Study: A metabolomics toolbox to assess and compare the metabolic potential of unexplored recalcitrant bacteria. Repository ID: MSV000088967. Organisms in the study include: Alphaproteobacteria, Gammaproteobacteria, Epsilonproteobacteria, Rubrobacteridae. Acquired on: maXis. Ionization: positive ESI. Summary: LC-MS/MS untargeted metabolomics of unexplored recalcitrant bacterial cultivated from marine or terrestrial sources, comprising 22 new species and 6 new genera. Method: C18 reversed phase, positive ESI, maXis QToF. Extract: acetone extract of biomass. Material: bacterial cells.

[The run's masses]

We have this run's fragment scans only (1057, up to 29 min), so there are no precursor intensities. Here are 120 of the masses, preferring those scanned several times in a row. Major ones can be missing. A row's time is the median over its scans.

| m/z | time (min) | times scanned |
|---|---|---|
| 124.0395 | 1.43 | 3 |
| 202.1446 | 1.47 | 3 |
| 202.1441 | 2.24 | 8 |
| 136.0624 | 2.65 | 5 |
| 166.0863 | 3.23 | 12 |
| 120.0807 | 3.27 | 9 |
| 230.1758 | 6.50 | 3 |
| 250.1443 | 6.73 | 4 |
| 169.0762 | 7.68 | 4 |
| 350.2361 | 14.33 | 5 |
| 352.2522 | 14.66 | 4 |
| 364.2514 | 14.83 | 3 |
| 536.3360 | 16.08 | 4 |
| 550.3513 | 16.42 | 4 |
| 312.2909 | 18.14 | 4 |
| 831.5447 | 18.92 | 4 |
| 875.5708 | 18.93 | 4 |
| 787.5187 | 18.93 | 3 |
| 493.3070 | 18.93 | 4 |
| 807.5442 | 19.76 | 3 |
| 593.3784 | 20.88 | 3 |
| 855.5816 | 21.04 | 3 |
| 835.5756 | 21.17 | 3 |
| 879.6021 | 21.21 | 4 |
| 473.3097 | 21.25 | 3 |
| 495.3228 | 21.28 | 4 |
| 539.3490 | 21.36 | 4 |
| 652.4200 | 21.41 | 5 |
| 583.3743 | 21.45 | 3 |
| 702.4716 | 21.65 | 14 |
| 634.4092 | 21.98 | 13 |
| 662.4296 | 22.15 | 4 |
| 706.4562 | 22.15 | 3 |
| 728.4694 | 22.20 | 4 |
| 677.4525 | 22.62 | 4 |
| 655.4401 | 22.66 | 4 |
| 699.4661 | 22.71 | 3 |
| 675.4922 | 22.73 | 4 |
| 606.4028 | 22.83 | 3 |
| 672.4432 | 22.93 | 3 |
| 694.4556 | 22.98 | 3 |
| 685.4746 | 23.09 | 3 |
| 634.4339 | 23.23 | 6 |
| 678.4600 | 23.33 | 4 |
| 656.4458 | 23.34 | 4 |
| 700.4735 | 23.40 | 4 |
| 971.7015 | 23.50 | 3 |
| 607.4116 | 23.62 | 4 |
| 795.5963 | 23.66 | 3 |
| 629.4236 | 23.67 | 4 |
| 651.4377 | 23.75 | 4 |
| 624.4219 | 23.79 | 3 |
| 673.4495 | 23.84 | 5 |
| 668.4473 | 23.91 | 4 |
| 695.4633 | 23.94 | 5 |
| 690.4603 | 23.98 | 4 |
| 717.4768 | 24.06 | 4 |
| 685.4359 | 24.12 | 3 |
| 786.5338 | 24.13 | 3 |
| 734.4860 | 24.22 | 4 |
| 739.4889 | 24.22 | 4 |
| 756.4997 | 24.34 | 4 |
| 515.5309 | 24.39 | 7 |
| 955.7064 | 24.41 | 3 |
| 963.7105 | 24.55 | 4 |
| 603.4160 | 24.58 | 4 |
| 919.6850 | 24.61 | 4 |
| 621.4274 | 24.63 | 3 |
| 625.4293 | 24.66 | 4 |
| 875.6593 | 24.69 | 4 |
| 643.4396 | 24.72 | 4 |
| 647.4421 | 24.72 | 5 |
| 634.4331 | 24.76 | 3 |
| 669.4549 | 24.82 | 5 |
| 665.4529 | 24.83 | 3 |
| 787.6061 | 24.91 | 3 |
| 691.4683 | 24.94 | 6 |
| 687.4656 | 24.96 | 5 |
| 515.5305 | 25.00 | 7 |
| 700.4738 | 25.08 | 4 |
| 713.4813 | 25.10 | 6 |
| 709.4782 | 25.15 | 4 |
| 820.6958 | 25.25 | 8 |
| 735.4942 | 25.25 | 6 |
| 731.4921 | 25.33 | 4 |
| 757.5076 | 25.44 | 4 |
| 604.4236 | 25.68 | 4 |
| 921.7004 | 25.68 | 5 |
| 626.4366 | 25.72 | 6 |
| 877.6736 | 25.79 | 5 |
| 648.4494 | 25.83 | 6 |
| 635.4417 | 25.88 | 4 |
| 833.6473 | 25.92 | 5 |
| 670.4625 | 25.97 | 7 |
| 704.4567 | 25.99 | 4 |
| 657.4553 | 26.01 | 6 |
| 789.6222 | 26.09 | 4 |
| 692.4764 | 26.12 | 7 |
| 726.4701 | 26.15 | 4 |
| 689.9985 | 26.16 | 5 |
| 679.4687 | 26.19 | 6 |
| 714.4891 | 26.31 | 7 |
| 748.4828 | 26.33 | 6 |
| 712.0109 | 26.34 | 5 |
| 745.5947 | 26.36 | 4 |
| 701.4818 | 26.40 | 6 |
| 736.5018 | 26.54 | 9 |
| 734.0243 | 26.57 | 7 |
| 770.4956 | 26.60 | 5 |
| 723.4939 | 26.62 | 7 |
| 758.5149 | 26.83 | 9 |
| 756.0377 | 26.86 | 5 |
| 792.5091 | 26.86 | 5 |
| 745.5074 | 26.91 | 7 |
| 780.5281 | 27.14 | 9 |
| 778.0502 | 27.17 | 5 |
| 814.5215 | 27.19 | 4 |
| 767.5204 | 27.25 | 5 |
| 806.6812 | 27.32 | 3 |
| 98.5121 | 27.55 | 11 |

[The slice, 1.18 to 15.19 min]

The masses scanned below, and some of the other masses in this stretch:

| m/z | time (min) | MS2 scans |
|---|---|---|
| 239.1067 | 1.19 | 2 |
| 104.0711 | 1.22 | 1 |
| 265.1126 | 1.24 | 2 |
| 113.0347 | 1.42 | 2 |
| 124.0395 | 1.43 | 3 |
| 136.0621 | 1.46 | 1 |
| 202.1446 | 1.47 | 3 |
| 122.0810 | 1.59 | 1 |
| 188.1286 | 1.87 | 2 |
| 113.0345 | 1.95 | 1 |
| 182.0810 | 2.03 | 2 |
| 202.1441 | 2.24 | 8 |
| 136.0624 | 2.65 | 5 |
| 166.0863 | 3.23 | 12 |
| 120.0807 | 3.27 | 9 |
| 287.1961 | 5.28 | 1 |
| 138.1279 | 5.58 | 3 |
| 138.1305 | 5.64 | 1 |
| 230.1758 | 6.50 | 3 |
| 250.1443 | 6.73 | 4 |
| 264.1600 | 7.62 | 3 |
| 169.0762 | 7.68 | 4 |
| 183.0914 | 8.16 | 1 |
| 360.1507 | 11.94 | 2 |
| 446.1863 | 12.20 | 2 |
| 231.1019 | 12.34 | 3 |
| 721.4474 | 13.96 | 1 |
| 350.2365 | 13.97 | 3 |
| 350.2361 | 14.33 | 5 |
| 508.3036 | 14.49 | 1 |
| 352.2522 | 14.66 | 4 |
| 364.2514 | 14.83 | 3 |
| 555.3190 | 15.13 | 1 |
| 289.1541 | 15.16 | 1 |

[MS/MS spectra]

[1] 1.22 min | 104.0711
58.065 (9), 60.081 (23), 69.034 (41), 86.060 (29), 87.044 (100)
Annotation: [M+H]+ of C4H9NO2, probably gamma-Aminobutyric acid, NCCCC(=O)O. (p = 0.74).
Structure candidates for C4H9NO2 [M+H]+, most likely first: gamma-Aminobutyric acid, NCCCC(=O)O: 0.74; not listed: 0.26
Assigned peaks: 87.044 C4H7O2+ (NH3 lost); 86.060 C4H8NO+ (H2O lost); 69.034 C4H5O+ (H2O + NH3 lost); 60.081 C3H10N+ (CO2 lost); 58.065 C3H8N+ (CH2O2 lost)

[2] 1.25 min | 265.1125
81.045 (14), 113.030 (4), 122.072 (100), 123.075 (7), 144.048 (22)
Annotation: Composition C12H17N4OS+; not identified further. (p = 1.00). Class: Diazines.
Assigned peaks: 144.048 C6H10NOS+; 122.072 C6H8N3+; 81.045 C4H5N2+

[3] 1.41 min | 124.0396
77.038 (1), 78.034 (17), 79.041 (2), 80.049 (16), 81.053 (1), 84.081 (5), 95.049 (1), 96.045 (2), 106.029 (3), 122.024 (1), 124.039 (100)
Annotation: Neutral formula C6H5NO2 ([M+H]+); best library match nicotinic acid, SMILES O=C(O)c1cccnc1. Ambiguous: Isonicotinic acid (O=C(O)c1ccncc1) fits too.
Assigned peaks: 124.039 precursor; 106.029 C6H4NO+ (H2O lost); 80.049 C5H6N+ (CO2 lost); 79.041 C5H5N+•; 78.034 C5H4N+ (CH2O2 lost)

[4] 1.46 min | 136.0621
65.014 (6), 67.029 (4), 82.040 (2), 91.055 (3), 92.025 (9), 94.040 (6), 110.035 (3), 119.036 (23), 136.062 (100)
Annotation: Composition C5H6N5+; not identified further. (p = 1.00).
Assigned peaks: 136.062 precursor; 119.036 C5H3N4+ (NH3 lost); 94.040 C4H4N3+ (CH2N2 lost); 92.025 C4H2N3+ (CH4N2 lost); 82.040 C3H4N3+ (C2H2N2 lost); 67.029 C3H3N2+ (C2H3N3 lost); 65.014 C3HN2+ (C2H5N3 lost)

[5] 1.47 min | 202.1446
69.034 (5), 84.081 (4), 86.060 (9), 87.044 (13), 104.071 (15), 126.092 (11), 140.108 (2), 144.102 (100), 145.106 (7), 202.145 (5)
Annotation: C10H20NO3+; most likely C10H19NO3 as [M+H]+. No structure assigned. (p = 0.98). Class: Carboxylic acids and derivatives.
Structure candidates for C10H19NO3 [M+H]+, most likely first: CC(=O)CC(C)(C)NCCCC(=O)O (in silico): 0.10; not listed: 0.90
Assigned peaks: 202.145 precursor; 144.102 C7H14NO2+ (C3H6O lost); 126.092 C7H12NO+ (C3H8O2 lost); 104.071 C4H10NO2+ (C6H10O lost); 87.044 C4H7O2+; 86.060 C4H8NO+; 84.081 C5H10N+; 69.034 C4H5O+

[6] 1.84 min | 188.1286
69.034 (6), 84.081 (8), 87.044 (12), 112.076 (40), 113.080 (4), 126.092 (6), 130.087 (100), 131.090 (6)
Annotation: C9H18NO3+; most likely C9H17NO3 as [M+H]+. No structure assigned. (p = 0.97).
Assigned peaks: 130.087 C6H12NO2+ (C3H6O lost); 126.092 C7H12NO+ (C2H6O2 lost); 112.076 C6H10NO+ (C3H8O2 lost); 87.044 C4H7O2+; 84.081 C5H10N+; 69.034 C4H5O+

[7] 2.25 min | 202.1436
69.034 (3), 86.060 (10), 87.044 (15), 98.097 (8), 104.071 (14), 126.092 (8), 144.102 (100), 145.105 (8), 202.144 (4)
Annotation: C10H20NO3+; most likely C10H19NO3 as [M+H]+. No structure assigned. (p = 0.98). Class: Carboxylic acids and derivatives.
Structure candidates for C10H19NO3 [M+H]+, most likely first: CC(=O)CC(C)(C)NCCCC(=O)O (in silico): 0.10; not listed: 0.90
Assigned peaks: 202.144 precursor; 144.102 C7H14NO2+ (C3H6O lost); 126.092 C7H12NO+ (C3H8O2 lost); 104.071 C4H10NO2+ (C6H10O lost); 98.097 C6H12N+; 87.044 C4H7O2+; 86.060 C4H8NO+

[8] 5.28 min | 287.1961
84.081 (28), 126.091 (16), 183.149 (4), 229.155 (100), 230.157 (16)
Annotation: C14H27N2O4+; most likely C14H26N2O4 as [M+H]+. No structure assigned. (p = 0.97).
Assigned peaks: 229.155 C11H21N2O3+ (C3H6O lost); 183.149 C10H19N2O+; 126.091 C7H12NO+; 84.081 C5H10N+

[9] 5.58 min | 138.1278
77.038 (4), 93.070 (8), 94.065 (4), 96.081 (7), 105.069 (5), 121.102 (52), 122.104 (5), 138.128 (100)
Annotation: Composition C9H16N+; not identified further. (p = 1.00).
Assigned peaks: 138.128 precursor; 121.102 C9H13+ (NH3 lost); 96.081 C6H10N+ (C3H6 lost); 94.065 C6H8N+ (C3H8 lost); 93.070 C7H9+ (C2H7N lost)

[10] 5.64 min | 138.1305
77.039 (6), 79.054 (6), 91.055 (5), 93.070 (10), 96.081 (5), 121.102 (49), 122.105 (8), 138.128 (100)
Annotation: Composition C9H16N+; not identified further. (p = 0.91).
Assigned peaks: 138.128 precursor; 121.102 C9H13+ (NH3 lost); 96.081 C6H10N+ (C3H6 lost); 93.070 C7H9+ (C2H7N lost); 79.054 C6H7+ (C3H9N lost)

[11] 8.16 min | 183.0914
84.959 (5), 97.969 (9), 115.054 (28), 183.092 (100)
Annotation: C12H11N2+; most likely C12H10N2 as [M+H]+. No structure assigned. (p = 0.98).
Structure candidates for C12H10N2 [M+H]+, most likely first: Harman, Cc1nccc2c1[nH]c1ccccc12: 0.32; not listed: 0.68
Assigned peaks: 183.092 precursor; 115.054 C9H7+ (C3H4N2 lost)

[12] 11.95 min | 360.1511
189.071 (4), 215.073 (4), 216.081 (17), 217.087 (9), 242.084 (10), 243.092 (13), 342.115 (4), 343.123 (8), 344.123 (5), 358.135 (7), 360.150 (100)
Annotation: C25H18N3+; most likely C25H17N3 as [M+H]+. No structure assigned. (p = 0.98).
Structure candidates for C25H17N3 [M+H]+, most likely first: Turbomycin A, C1=Nc2ccccc2C1=C(c1c[nH]c2ccccc12)c1c[nH]c2ccccc12: 0.23; 2,3-bis(1H-indol-3-yl)quinoline, c1ccc2nc(-c3c[nH]c4ccccc34)c(-c3c[nH]c4ccccc34)cc2c1: 0.11; 2-[bis(1H-indol-2-yl)methylidene]indole, C1=c2ccccc2=NC1=C(c1cc2ccccc2[nH]1)c1cc2ccccc2[nH]1: 0.05; not listed: 0.61
Assigned peaks: 360.150 precursor; 343.123 C25H15N2+ (NH3 lost); 342.115 C25H14N2+•; 243.092 C17H11N2+; 242.084 C17H10N2+•; 216.081 C16H10N+; 215.073 C16H9N+•; 189.071 C15H9+

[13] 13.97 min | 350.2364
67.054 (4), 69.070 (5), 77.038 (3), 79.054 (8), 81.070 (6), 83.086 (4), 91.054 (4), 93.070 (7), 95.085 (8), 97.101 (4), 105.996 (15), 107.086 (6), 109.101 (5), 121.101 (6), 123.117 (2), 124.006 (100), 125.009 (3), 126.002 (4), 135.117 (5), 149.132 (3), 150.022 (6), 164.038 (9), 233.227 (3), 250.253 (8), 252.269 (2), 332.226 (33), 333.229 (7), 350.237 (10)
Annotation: C17H36NO4S+; most likely C17H35NO4S as [M+H]+. No structure assigned. (p = 0.74).
Assigned peaks: 350.237 precursor; 332.226 C17H34NO3S+ (H2O lost); 250.253 C17H32N+; 164.038 C5H10NO3S+; 150.022 C4H8NO3S+; 135.117 C10H15+; 124.006 C2H6NO3S+; 121.101 C9H13+; 109.101 C8H13+; 107.086 C8H11+; 105.996 C2H4NO2S+; 95.085 C7H11+; 93.070 C7H9+; 83.086 C6H11+; 81.070 C6H9+; 79.054 C6H7+; 69.070 C5H9+; 67.054 C5H7+

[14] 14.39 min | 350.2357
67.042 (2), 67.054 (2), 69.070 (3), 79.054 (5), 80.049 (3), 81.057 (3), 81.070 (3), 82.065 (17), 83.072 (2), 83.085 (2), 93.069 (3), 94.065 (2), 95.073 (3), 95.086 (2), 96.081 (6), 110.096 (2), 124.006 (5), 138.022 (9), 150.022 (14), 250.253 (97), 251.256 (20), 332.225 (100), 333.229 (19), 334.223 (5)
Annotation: C17H36NO4S+; most likely C17H35NO4S as [M+H]+. No structure assigned. (p = 0.88).
Assigned peaks: 332.225 C17H34NO3S+ (H2O lost); 250.253 C17H32N+; 150.022 C4H8NO3S+; 138.022 C3H8NO3S+; 124.006 C2H6NO3S+; 96.081 C6H10N+; 82.065 C5H8N+; 79.054 C6H7+

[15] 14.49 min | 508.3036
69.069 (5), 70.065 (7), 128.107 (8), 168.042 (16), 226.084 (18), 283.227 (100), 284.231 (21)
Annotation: [M+H]+ of C24H46NO8P; a weak lead is CCCCC=CCCCCCCCC(=O)OCC(O)COP(=O)(O)OCCNC(=O)CCCC or something close to it. (p = 0.68). Class: Glycerophospholipids.
Assigned peaks: 283.227 C17H31O3+; 226.084 C7H17NO5P+; 168.042 C4H11NO4P+; 128.107 C7H14NO+; 70.065 C4H8N+

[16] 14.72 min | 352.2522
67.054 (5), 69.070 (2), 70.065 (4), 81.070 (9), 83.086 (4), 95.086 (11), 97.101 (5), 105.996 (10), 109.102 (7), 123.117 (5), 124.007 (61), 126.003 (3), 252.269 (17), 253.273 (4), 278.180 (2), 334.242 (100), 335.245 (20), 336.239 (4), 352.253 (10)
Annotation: C17H38NO4S+; most likely C17H37NO4S as [M+H]+. No structure assigned. (p = 0.98).
Assigned peaks: 352.253 precursor; 334.242 C17H36NO3S+ (H2O lost); 252.269 C17H34N+; 124.007 C2H6NO3S+; 123.117 C9H15+; 109.102 C8H13+; 105.996 C2H4NO2S+; 97.101 C7H13+; 95.086 C7H11+; 83.086 C6H11+; 81.070 C6H9+; 67.054 C5H7+

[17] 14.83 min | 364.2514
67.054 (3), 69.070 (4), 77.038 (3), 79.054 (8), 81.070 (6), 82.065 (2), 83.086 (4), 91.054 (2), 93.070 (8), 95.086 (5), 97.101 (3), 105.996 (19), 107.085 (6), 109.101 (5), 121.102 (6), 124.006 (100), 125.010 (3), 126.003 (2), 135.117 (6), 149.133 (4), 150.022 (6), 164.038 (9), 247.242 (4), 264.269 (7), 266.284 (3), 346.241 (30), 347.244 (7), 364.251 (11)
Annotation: Formula only (level 4): C18H37NO4S, [M+H]+.
Assigned peaks: 364.251 precursor; 346.241 C18H36NO3S+ (H2O lost); 264.269 C18H34N+; 164.038 C5H10NO3S+; 150.022 C4H8NO3S+; 135.117 C10H15+; 124.006 C2H6NO3S+; 121.102 C9H13+; 109.101 C8H13+; 107.085 C8H11+; 105.996 C2H4NO2S+; 95.086 C7H11+; 93.070 C7H9+; 83.086 C6H11+; 81.070 C6H9+; 79.054 C6H7+

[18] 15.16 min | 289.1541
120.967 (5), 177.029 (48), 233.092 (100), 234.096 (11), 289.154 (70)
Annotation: C12H27NaO4P+; most likely C12H27O4P as [M+Na]+. No structure assigned. (p = 0.99).
Structure candidates for C12H27O4P [M+Na]+, most likely first: Triisobutyl phosphate, CC(C)COP(=O)(OCC(C)C)OCC(C)C: 0.27; Tributyl phosphate, CCCCOP(=O)(OCCCC)OCCCC: 0.06; not listed: 0.67
Assigned peaks: 289.154 precursor; 233.092 C8H19NaO4P+ (C4H8 lost); 177.029 C4H11NaO4P+

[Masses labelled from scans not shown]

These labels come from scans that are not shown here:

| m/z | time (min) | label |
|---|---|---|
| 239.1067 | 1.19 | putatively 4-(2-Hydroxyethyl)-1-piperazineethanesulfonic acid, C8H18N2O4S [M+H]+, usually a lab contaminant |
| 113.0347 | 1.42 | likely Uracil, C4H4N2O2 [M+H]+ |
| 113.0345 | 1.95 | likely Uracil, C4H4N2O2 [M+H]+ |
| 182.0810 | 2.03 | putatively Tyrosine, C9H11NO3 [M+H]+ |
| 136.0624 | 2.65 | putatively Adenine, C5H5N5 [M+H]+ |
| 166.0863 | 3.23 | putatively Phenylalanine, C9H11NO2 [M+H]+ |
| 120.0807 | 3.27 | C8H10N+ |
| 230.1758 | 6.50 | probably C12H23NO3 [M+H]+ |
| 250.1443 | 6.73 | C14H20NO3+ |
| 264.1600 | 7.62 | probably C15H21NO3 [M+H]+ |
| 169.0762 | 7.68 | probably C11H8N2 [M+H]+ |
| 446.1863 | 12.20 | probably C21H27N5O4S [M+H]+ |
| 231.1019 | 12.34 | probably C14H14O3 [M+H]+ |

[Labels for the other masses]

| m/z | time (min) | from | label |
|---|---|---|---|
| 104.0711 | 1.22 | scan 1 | likely gamma-Aminobutyric acid, C4H9NO2 [M+H]+ |
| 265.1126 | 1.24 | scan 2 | C12H17N4OS+ |
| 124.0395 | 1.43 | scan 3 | putatively nicotinic acid or an isomer, C6H5NO2 [M+H]+ |
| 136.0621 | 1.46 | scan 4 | C5H6N5+ |
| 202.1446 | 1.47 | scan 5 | probably C10H19NO3 [M+H]+ |
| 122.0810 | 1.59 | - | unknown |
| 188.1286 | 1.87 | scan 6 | probably C9H17NO3 [M+H]+ |
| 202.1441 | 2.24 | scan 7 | probably C10H19NO3 [M+H]+ |
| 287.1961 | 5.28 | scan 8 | probably C14H26N2O4 [M+H]+ |
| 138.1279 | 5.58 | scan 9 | C9H16N+ |
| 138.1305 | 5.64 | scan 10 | C9H16N+ |
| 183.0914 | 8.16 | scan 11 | probably C12H10N2 [M+H]+ |
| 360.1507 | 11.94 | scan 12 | probably C25H17N3 [M+H]+ |
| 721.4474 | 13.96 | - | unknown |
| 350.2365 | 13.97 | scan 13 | probably C17H35NO4S [M+H]+ |
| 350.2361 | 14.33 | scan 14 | probably C17H35NO4S [M+H]+ |
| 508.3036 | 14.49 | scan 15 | tentatively CCCCC=CCCCCCCCC(=O)OCC(O)COP(=O)(O)OCCNC(=O)CCCC or an isomer, C24H46NO8P [M+H]+ |
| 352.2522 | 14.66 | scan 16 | probably C17H37NO4S [M+H]+ |
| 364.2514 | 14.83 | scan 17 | probably C18H37NO4S [M+H]+ |
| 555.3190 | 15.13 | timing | probably [2M+Na]+ of the molecule that gives 289.1541 (C12H27O4P) |
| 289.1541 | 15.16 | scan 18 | probably C12H27O4P [M+Na]+ |

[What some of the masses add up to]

- At 15.16 min, 2 masses probably come from one molecule, C12H27O4P: 289.1541 [M+Na]+ and 555.3190 [2M+Na]+.